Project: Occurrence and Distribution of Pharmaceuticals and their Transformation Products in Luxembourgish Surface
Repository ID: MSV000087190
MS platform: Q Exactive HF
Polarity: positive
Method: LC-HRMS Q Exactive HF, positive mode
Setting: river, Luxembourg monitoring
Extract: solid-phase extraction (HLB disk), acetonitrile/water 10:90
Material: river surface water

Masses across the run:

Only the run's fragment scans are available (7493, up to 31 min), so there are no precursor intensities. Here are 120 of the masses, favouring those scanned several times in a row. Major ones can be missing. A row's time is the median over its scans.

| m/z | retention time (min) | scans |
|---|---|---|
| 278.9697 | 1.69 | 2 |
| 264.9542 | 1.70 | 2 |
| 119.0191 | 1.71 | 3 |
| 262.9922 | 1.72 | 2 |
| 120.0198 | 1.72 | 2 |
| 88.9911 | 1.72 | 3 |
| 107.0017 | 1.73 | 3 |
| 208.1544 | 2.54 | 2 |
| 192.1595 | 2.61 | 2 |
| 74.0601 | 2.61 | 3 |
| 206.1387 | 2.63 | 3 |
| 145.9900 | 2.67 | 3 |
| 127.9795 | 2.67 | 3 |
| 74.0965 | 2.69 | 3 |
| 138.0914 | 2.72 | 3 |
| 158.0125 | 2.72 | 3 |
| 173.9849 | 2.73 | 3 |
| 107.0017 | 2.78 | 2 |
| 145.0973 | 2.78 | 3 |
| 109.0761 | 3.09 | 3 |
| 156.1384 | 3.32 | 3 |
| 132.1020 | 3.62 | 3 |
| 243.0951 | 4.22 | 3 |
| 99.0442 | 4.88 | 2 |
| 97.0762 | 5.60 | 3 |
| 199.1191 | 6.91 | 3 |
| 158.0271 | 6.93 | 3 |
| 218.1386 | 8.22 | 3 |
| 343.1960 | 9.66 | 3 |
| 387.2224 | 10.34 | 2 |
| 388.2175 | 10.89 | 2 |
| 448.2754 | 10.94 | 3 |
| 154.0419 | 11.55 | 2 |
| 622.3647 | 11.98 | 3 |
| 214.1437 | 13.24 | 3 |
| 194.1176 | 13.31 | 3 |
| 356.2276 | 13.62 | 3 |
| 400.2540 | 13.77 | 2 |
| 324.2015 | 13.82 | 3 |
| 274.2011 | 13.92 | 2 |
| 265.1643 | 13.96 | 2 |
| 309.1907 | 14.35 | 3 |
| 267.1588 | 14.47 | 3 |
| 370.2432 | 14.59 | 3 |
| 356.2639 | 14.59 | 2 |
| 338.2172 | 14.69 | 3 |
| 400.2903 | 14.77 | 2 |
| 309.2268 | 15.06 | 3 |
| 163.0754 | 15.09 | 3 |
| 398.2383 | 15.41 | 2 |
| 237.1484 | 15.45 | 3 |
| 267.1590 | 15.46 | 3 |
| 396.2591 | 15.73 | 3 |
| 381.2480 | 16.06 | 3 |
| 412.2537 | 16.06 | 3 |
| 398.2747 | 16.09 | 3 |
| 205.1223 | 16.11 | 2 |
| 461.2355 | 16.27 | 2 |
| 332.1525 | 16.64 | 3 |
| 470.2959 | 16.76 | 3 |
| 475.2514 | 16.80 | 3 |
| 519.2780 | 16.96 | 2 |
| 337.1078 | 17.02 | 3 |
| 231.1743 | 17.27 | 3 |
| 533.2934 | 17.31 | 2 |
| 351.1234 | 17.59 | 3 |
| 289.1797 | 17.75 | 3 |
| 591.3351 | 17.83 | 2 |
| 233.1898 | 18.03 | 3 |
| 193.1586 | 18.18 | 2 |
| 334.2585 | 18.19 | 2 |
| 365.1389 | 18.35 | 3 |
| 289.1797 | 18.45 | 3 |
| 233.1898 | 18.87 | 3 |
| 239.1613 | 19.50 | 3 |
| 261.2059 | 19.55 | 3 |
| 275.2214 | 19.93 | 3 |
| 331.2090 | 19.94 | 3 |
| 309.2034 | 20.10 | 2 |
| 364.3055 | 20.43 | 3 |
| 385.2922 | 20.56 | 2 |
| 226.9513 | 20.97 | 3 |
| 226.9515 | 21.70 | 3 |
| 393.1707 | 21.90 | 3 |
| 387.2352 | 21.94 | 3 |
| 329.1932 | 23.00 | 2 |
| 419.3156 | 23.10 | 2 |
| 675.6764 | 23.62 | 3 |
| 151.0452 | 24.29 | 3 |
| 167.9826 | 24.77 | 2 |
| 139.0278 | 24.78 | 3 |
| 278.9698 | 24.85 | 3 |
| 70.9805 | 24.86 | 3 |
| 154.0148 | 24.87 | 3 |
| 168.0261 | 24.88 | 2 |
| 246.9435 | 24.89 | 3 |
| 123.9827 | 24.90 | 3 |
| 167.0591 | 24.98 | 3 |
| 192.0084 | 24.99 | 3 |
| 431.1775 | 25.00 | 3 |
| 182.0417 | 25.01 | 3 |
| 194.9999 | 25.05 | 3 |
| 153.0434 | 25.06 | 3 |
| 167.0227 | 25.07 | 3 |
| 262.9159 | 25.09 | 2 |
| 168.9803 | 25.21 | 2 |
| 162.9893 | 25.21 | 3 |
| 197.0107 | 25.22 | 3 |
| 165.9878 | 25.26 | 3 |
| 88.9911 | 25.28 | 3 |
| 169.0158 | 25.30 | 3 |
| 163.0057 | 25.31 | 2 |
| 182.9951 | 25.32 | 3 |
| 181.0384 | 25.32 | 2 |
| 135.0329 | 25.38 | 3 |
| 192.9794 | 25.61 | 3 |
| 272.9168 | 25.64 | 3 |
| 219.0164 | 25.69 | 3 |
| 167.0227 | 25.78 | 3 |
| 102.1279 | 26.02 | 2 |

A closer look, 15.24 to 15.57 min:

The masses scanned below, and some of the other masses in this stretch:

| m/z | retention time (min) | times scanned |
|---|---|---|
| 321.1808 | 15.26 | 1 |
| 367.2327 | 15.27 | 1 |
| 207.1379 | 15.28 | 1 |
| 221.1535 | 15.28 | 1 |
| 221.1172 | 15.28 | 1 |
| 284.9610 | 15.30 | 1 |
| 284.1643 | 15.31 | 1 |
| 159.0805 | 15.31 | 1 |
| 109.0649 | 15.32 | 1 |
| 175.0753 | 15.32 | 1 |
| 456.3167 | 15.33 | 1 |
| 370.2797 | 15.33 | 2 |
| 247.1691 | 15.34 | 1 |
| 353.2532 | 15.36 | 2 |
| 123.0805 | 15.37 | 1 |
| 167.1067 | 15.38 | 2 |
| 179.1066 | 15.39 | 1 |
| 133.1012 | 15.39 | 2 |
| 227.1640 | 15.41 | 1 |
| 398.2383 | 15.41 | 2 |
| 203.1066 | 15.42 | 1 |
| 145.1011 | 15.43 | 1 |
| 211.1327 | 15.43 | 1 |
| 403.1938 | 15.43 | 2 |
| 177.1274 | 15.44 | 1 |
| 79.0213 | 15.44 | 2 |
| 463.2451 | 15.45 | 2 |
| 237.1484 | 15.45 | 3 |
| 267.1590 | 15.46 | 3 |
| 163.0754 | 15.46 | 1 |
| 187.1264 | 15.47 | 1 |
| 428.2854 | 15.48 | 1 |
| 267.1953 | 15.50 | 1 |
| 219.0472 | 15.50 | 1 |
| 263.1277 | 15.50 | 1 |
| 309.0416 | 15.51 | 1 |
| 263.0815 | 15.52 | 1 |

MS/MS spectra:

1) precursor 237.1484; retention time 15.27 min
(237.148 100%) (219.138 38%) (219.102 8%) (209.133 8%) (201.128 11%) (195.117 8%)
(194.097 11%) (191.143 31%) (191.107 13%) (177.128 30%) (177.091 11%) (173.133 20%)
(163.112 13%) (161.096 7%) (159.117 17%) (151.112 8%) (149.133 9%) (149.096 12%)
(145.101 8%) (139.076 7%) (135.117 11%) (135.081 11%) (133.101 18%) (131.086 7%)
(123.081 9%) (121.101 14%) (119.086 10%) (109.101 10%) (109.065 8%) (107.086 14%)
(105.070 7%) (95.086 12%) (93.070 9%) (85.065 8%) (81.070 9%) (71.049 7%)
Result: Likely formula C14H20O3 ([M+H]+, ion C14H21O3+). Confidence 0.78.
Fragment ions:
71.049 C4H7O+
81.070 C6H9+
85.065 C5H9O+
93.070 C7H9+
95.086 C7H11+
105.070 C8H9+
107.086 C8H11+
109.065 C7H9O+
109.101 C8H13+
119.086 C9H11+
121.101 C9H13+
123.081 C8H11O+
131.086 C10H11+
133.101 C10H13+
135.081 C9H11O+
135.117 C10H15+
139.076 C8H11O2+
145.101 C11H13+
149.096 C10H13O+
149.133 C11H17+
151.112 C10H15O+
159.117 C12H15+
161.096 C11H13O+
163.112 C11H15O+
173.133 C13H17+
177.091 C11H13O2+
177.128 C12H17O+
191.107 C12H15O2+
191.143 C13H19O+
201.128 C14H17O+
219.138 C14H19O2+
237.148 C14H21O3+ precursor

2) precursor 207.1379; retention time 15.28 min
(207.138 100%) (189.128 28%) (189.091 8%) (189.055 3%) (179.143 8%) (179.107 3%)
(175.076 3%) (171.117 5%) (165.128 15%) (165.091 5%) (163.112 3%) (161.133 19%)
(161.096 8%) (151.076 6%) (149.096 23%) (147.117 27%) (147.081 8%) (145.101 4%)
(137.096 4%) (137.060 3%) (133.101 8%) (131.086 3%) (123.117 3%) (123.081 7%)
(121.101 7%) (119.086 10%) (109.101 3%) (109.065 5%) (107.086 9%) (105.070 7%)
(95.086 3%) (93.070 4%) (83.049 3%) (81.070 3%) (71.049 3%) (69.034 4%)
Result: Ion formula C13H19O2+; adduct and structure open. Confidence 1.00.
Fragment ions:
69.034 C4H5O+
71.049 C4H7O+
81.070 C6H9+
83.049 C5H7O+
93.070 C7H9+
95.086 C7H11+
105.070 C8H9+
107.086 C8H11+
109.065 C7H9O+
109.101 C8H13+
119.086 C9H11+
121.101 C9H13+
123.081 C8H11O+
123.117 C9H15+
131.086 C10H11+
133.101 C10H13+
137.060 C8H9O2+
137.096 C9H13O+
145.101 C11H13+
147.081 C10H11O+
147.117 C11H15+
149.096 C10H13O+
151.076 C9H11O2+
161.096 C11H13O+
161.133 C12H17+
163.112 C11H15O+
165.091 C10H13O2+
165.128 C11H17O+
171.117 C13H15+
179.107 C11H15O2+
179.143 C12H19O+
189.128 C13H17O+
207.138 C13H19O2+ precursor

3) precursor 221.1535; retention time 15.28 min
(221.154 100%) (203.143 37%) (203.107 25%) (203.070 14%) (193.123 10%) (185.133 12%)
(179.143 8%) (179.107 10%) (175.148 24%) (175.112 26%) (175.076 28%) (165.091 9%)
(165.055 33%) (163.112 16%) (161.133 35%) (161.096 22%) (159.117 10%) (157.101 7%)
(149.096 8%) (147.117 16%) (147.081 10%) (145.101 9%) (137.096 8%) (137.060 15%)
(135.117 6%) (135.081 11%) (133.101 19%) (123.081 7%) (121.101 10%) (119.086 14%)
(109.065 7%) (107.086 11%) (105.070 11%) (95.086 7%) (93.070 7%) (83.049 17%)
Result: Ion formula C14H21O2+; adduct and structure open. Confidence 1.00.
Fragment ions:
83.049 C5H7O+
93.070 C7H9+
95.086 C7H11+
105.070 C8H9+
107.086 C8H11+
109.065 C7H9O+
119.086 C9H11+
121.101 C9H13+
123.081 C8H11O+
133.101 C10H13+
135.081 C9H11O+
135.117 C10H15+
137.060 C8H9O2+
137.096 C9H13O+
145.101 C11H13+
147.081 C10H11O+
147.117 C11H15+
149.096 C10H13O+
157.101 C12H13+
159.117 C12H15+
161.096 C11H13O+
161.133 C12H17+
163.112 C11H15O+
165.091 C10H13O2+
175.112 C12H15O+
175.148 C13H19+
179.107 C11H15O2+
179.143 C12H19O+
185.133 C14H17+
193.123 C12H17O2+
203.143 C14H19O+
221.154 C14H21O2+ precursor

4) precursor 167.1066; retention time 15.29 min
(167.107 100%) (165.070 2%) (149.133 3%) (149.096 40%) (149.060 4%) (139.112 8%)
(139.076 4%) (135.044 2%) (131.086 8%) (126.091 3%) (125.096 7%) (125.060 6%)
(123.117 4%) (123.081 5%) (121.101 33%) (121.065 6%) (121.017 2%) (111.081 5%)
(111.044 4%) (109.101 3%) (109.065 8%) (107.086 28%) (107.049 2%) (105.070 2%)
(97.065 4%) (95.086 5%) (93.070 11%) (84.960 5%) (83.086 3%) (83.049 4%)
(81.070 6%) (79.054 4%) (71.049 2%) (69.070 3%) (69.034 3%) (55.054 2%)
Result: Ion formula C10H15O2+; adduct and structure open. Confidence 1.00.
Fragment ions:
55.054 C4H7+
69.034 C4H5O+
69.070 C5H9+
71.049 C4H7O+
79.054 C6H7+
81.070 C6H9+
83.049 C5H7O+
83.086 C6H11+
93.070 C7H9+
95.086 C7H11+
97.065 C6H9O+
105.070 C8H9+
107.049 C7H7O+
107.086 C8H11+
109.065 C7H9O+
109.101 C8H13+
111.044 C6H7O2+
111.081 C7H11O+
121.065 C8H9O+
121.101 C9H13+
123.081 C8H11O+
123.117 C9H15+
125.060 C7H9O2+
125.096 C8H13O+
131.086 C10H11+
139.076 C8H11O2+
139.112 C9H15O+
149.096 C10H13O+
167.107 C10H15O2+ precursor

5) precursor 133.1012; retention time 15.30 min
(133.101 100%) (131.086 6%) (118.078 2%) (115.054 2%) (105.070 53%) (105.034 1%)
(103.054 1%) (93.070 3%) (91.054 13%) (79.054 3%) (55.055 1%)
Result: Ion formula C10H13+; adduct and structure open. Confidence 1.00.
Fragment ions:
79.054 C6H7+
91.054 C7H7+
93.070 C7H9+
105.070 C8H9+
133.101 C10H13+ precursor

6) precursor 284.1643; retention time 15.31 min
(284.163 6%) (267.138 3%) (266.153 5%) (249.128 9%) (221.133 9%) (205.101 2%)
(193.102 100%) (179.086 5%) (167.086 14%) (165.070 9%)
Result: Ion formula C18H22NO2+; adduct and structure open. Confidence 1.00.
Fragment ions:
165.070 C13H9+
167.086 C13H11+
179.086 C14H11+
193.102 C15H13+
221.133 C17H17+
249.128 C18H17O+
266.153 C18H20NO+
284.163 C18H22NO2+ precursor

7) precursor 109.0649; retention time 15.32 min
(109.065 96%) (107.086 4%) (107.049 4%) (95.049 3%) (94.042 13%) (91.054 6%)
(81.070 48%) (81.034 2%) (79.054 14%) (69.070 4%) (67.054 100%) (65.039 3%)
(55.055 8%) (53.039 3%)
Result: Ion formula C7H9O+; adduct and structure open. Confidence 1.00.
Fragment ions:
55.055 C4H7+
67.054 C5H7+
79.054 C6H7+
81.070 C6H9+
91.054 C7H7+
94.042 C6H6O+•
109.065 C7H9O+ precursor

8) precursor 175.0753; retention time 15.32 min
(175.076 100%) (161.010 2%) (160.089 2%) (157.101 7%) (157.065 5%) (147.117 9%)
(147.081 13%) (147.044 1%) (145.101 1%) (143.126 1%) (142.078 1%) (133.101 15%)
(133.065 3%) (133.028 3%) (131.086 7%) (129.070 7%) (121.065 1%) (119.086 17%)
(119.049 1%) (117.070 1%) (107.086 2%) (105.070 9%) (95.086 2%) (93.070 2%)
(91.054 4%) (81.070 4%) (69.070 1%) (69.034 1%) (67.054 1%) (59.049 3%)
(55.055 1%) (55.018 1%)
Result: Ion formula C11H11O2+; adduct and structure open. Confidence 0.99.
Fragment ions:
55.055 C4H7+
59.049 C3H7O+
69.034 C4H5O+
91.054 C7H7+
93.070 C7H9+
105.070 C8H9+
117.070 C9H9+
119.049 C8H7O+
119.086 C9H11+
129.070 C10H9+
131.086 C10H11+
133.028 C8H5O2+
133.065 C9H9O+
147.044 C9H7O2+
147.081 C10H11O+
157.065 C11H9O+
175.076 C11H11O2+ precursor

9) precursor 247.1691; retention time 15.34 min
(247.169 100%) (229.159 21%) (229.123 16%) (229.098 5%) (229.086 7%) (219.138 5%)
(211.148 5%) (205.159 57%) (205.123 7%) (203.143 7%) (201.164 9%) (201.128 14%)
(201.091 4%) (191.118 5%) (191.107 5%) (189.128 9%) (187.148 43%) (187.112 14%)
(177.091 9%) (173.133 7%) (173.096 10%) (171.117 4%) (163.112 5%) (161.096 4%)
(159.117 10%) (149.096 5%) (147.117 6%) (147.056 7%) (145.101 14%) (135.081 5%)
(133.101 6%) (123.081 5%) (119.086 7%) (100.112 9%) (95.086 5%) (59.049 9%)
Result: Ion formula C16H23O2+; adduct and structure open. Confidence 1.00.
Fragment ions:
59.049 C3H7O+
95.086 C7H11+
119.086 C9H11+
123.081 C8H11O+
133.101 C10H13+
135.081 C9H11O+
145.101 C11H13+
147.117 C11H15+
149.096 C10H13O+
159.117 C12H15+
161.096 C11H13O+
163.112 C11H15O+
171.117 C13H15+
173.096 C12H13O+
173.133 C13H17+
177.091 C11H13O2+
187.112 C13H15O+
187.148 C14H19+
189.128 C13H17O+
191.107 C12H15O2+
201.128 C14H17O+
201.164 C15H21+
203.143 C14H19O+
205.123 C13H17O2+
205.159 C14H21O+
211.148 C16H19+
219.138 C14H19O2+
229.159 C16H21O+
247.169 C16H23O2+ precursor

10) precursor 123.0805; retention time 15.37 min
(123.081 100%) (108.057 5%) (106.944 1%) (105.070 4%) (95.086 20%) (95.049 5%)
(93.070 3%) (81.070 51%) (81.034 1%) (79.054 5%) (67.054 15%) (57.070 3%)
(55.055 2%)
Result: Ion formula C8H11O+; adduct and structure open. Confidence 1.00.
Fragment ions:
55.055 C4H7+
57.070 C4H9+
67.054 C5H7+
79.054 C6H7+
81.070 C6H9+
93.070 C7H9+
95.049 C6H7O+
95.086 C7H11+
105.070 C8H9+
123.081 C8H11O+ precursor

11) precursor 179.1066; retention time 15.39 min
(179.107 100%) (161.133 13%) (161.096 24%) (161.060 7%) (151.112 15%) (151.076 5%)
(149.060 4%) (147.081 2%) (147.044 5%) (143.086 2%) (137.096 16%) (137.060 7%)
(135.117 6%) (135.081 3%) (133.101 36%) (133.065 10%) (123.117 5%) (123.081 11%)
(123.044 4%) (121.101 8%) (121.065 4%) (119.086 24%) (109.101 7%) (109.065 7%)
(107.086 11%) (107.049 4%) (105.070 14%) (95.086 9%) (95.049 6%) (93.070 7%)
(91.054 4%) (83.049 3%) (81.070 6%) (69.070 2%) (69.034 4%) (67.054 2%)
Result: Ion formula C11H15O2+; adduct and structure open. Confidence 1.00.
Fragment ions:
67.054 C5H7+
69.034 C4H5O+
69.070 C5H9+
81.070 C6H9+
83.049 C5H7O+
91.054 C7H7+
93.070 C7H9+
95.049 C6H7O+
95.086 C7H11+
105.070 C8H9+
107.049 C7H7O+
107.086 C8H11+
109.065 C7H9O+
109.101 C8H13+
119.086 C9H11+
121.065 C8H9O+
121.101 C9H13+
123.044 C7H7O2+
123.081 C8H11O+
123.117 C9H15+
133.065 C9H9O+
133.101 C10H13+
135.081 C9H11O+
135.117 C10H15+
137.060 C8H9O2+
137.096 C9H13O+
143.086 C11H11+
147.081 C10H11O+
149.060 C9H9O2+
151.076 C9H11O2+
151.112 C10H15O+
161.096 C11H13O+
179.107 C11H15O2+ precursor

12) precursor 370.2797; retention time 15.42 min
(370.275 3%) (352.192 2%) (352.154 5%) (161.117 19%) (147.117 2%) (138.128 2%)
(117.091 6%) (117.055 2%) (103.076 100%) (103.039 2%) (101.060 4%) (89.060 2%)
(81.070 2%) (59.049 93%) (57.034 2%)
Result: Likely formula C17H36O7 ([M+NH4]+, ion C17H40NO7+). Confidence 0.97. Likely class: Organooxygen compounds.
Chance of each structure for C17H36O7 [M+NH4]+:
CC(O)COC(C)COC(C)COC(C)COC(C)COCCO (in silico), p=0.10
CC(CO)OCC(C)OCC(C)OCC(C)OCC(C)OCCO (in silico), p=0.03
something else, p=0.87
Fragment ions:
59.049 C3H7O+
101.060 C5H9O2+
103.076 C5H11O2+
117.091 C6H13O2+
161.117 C8H17O3+

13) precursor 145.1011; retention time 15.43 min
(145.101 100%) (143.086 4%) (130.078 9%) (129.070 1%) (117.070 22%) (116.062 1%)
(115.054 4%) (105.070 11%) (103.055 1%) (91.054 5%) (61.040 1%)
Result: Ion formula C11H13+; adduct and structure open. Confidence 1.00.
Fragment ions:
91.054 C7H7+
105.070 C8H9+
115.054 C9H7+
117.070 C9H9+
129.070 C10H9+
130.078 C10H10+•
145.101 C11H13+ precursor

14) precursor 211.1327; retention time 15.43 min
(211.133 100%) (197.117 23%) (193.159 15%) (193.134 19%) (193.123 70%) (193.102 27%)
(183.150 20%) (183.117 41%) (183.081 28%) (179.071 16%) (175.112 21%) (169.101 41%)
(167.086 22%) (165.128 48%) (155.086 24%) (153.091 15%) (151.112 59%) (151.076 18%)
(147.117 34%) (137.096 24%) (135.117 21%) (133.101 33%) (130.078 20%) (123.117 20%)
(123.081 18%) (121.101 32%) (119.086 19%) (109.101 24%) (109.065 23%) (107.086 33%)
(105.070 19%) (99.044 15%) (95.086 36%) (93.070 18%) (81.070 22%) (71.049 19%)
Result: Ion formula C12H19O3+; adduct and structure open. Confidence 1.00.
Fragment ions:
71.049 C4H7O+
81.070 C6H9+
93.070 C7H9+
95.086 C7H11+
99.044 C5H7O2+
105.070 C8H9+
107.086 C8H11+
109.065 C7H9O+
109.101 C8H13+
119.086 C9H11+
121.101 C9H13+
123.081 C8H11O+
123.117 C9H15+
130.078 C10H10+•
133.101 C10H13+
135.117 C10H15+
137.096 C9H13O+
147.117 C11H15+
151.076 C9H11O2+
151.112 C10H15O+
153.091 C9H13O2+
165.128 C11H17O+
175.112 C12H15O+
193.123 C12H17O2+
197.117 C11H17O3+
211.133 C12H19O3+ precursor

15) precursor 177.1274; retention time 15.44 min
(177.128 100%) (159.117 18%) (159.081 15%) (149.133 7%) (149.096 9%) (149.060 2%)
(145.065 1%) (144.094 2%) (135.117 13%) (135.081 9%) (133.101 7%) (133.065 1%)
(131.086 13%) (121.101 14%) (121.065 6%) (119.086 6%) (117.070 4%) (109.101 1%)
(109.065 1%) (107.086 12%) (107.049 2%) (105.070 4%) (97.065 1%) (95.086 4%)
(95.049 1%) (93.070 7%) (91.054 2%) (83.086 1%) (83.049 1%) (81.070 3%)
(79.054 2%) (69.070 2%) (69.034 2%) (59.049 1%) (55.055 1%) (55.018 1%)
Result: Ion formula C12H17O+; adduct and structure open. Confidence 1.00.
Fragment ions:
55.018 C3H3O+
55.055 C4H7+
59.049 C3H7O+
69.034 C4H5O+
69.070 C5H9+
79.054 C6H7+
81.070 C6H9+
83.049 C5H7O+
83.086 C6H11+
91.054 C7H7+
93.070 C7H9+
95.049 C6H7O+
95.086 C7H11+
97.065 C6H9O+
105.070 C8H9+
107.049 C7H7O+
107.086 C8H11+
109.065 C7H9O+
109.101 C8H13+
117.070 C9H9+
119.086 C9H11+
121.065 C8H9O+
121.101 C9H13+
131.086 C10H11+
133.065 C9H9O+
133.101 C10H13+
135.081 C9H11O+
135.117 C10H15+
149.096 C10H13O+
149.133 C11H17+
159.117 C12H15+
177.128 C12H17O+ precursor

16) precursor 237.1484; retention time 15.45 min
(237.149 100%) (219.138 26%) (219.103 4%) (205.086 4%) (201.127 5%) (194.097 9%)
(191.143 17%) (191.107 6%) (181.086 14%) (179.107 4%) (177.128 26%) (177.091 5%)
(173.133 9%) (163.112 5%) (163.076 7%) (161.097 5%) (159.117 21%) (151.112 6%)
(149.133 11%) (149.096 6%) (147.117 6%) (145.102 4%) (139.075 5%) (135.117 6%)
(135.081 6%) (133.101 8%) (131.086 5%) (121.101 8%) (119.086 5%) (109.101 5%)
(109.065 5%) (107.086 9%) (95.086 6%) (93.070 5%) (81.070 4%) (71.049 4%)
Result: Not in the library, but it fragments like Terrecyclic Acid (C=C1C(=O)CC2C3CCC(C(=O)O)C12CC3(C)C) offset by -12.0000 = -C. Formula C14H20O3, [M+H]+. Treat the relationship as a lead only.
Fragment ions:
81.070 C6H9+
93.070 C7H9+
95.086 C7H11+
107.086 C8H11+
109.065 C7H9O+
109.101 C8H13+
119.086 C9H11+
121.101 C9H13+
131.086 C10H11+
133.101 C10H13+
135.081 C9H11O+
135.117 C10H15+
139.075 C8H11O2+
145.102 C11H13+
147.117 C11H15+
149.096 C10H13O+
149.133 C11H17+
159.117 C12H15+
161.097 C11H13O+
163.076 C10H11O2+
163.112 C11H15O+
173.133 C13H17+
177.091 C11H13O2+
177.128 C12H17O+
181.086 C10H13O3+
191.143 C13H19O+
201.127 C14H17O+
219.138 C14H19O2+
237.149 C14H21O3+ precursor

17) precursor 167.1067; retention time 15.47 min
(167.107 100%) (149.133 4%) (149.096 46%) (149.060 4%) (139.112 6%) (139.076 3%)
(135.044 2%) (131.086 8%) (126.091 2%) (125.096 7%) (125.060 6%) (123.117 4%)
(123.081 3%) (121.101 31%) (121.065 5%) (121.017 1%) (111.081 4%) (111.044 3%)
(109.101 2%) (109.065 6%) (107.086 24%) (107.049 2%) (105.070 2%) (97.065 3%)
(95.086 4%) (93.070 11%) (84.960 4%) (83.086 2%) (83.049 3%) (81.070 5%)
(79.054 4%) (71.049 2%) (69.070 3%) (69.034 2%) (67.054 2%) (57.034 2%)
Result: Ion formula C10H15O2+; adduct and structure open. Confidence 1.00.
Fragment ions:
57.034 C3H5O+
69.034 C4H5O+
69.070 C5H9+
79.054 C6H7+
81.070 C6H9+
83.049 C5H7O+
83.086 C6H11+
93.070 C7H9+
95.086 C7H11+
97.065 C6H9O+
105.070 C8H9+
107.049 C7H7O+
107.086 C8H11+
109.065 C7H9O+
109.101 C8H13+
111.044 C6H7O2+
111.081 C7H11O+
121.065 C8H9O+
121.101 C9H13+
123.081 C8H11O+
123.117 C9H15+
125.060 C7H9O2+
125.096 C8H13O+
131.086 C10H11+
139.076 C8H11O2+
139.112 C9H15O+
149.096 C10H13O+
167.107 C10H15O2+ precursor

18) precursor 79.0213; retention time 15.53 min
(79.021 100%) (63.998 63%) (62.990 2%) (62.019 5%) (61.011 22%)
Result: Best structure, with high confidence: Dimethyl sulfoxide, C[S+](C)[O-] (C2H6OS, [M+H]+). Confidence 0.90.
Chance of each structure for C2H6OS [M+H]+:
Dimethyl sulfoxide, C[S+](C)[O-], p=0.90
something else, p=0.10
Fragment ions:
61.011 C2H5S+
79.021 C2H7OS+ precursor

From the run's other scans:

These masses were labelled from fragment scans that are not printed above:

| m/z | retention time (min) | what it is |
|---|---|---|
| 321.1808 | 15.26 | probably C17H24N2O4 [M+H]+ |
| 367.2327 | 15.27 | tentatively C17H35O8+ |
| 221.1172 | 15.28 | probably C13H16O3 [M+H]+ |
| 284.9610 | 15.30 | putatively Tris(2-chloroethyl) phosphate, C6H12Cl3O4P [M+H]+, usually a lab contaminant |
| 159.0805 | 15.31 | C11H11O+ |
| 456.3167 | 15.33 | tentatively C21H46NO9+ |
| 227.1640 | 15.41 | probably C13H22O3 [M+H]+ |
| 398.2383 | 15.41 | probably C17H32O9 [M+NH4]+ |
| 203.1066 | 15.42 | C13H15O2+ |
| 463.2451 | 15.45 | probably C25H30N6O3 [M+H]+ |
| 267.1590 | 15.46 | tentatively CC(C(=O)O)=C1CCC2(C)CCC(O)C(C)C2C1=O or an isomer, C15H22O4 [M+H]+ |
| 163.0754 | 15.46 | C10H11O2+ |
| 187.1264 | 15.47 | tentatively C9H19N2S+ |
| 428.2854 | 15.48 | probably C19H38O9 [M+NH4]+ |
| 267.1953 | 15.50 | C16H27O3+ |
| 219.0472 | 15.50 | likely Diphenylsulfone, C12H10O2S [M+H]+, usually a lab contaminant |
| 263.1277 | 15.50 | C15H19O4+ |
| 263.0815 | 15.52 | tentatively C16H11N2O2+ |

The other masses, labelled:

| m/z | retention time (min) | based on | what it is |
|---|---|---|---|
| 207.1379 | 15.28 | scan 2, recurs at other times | C13H19O2+ (perhaps background, or a peak's tail) |
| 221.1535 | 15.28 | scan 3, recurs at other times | C14H21O2+ (perhaps background, or a peak's tail) |
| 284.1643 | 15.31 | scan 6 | C18H22NO2+ |
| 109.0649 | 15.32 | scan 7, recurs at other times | C7H9O+ (perhaps background, or a peak's tail) |
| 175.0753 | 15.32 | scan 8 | C11H11O2+ |
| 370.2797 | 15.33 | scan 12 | probably C17H36O7 [M+NH4]+, in a PEG-type series, so probably a contaminant |
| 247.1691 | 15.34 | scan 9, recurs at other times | C16H23O2+ (perhaps background, or a peak's tail) |
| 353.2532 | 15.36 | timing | probably [M+H]+ of the molecule that gives 370.2797 (C17H36O7), in a PEG-type series, so probably a contaminant |
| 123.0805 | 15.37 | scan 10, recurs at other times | C8H11O+ (perhaps background, or a peak's tail) |
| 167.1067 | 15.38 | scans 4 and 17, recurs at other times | C10H15O2+ (perhaps background, or a peak's tail) |
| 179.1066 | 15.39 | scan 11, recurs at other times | C11H15O2+ (perhaps background, or a peak's tail) |
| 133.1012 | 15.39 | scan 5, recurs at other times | C10H13+ (perhaps background, or a peak's tail) |
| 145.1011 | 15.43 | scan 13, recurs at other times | C11H13+ (perhaps background, or a peak's tail) |
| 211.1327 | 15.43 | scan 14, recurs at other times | C12H19O3+ (perhaps background, or a peak's tail) |
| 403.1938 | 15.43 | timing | probably [M+Na]+ of the molecule that gives 398.2383 (C17H32O9) |
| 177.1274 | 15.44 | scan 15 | C12H17O+ |
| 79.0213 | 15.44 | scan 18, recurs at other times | Dimethyl sulfoxide, C2H6OS [M+H]+, usually a lab contaminant (perhaps background, or a peak's tail) |
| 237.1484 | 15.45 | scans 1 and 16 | probably C14H20O3 [M+H]+ |
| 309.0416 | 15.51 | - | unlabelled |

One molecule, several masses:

- At 15.33 min, 2 masses probably come from one molecule, C17H36O7, in a PEG-type series, so probably a contaminant: 370.2797 [M+NH4]+ and 353.2532 [M+H]+.
- At 15.41 min, 2 masses probably come from one molecule, C17H32O9: 398.2383 [M+NH4]+ and 403.1938 [M+Na]+.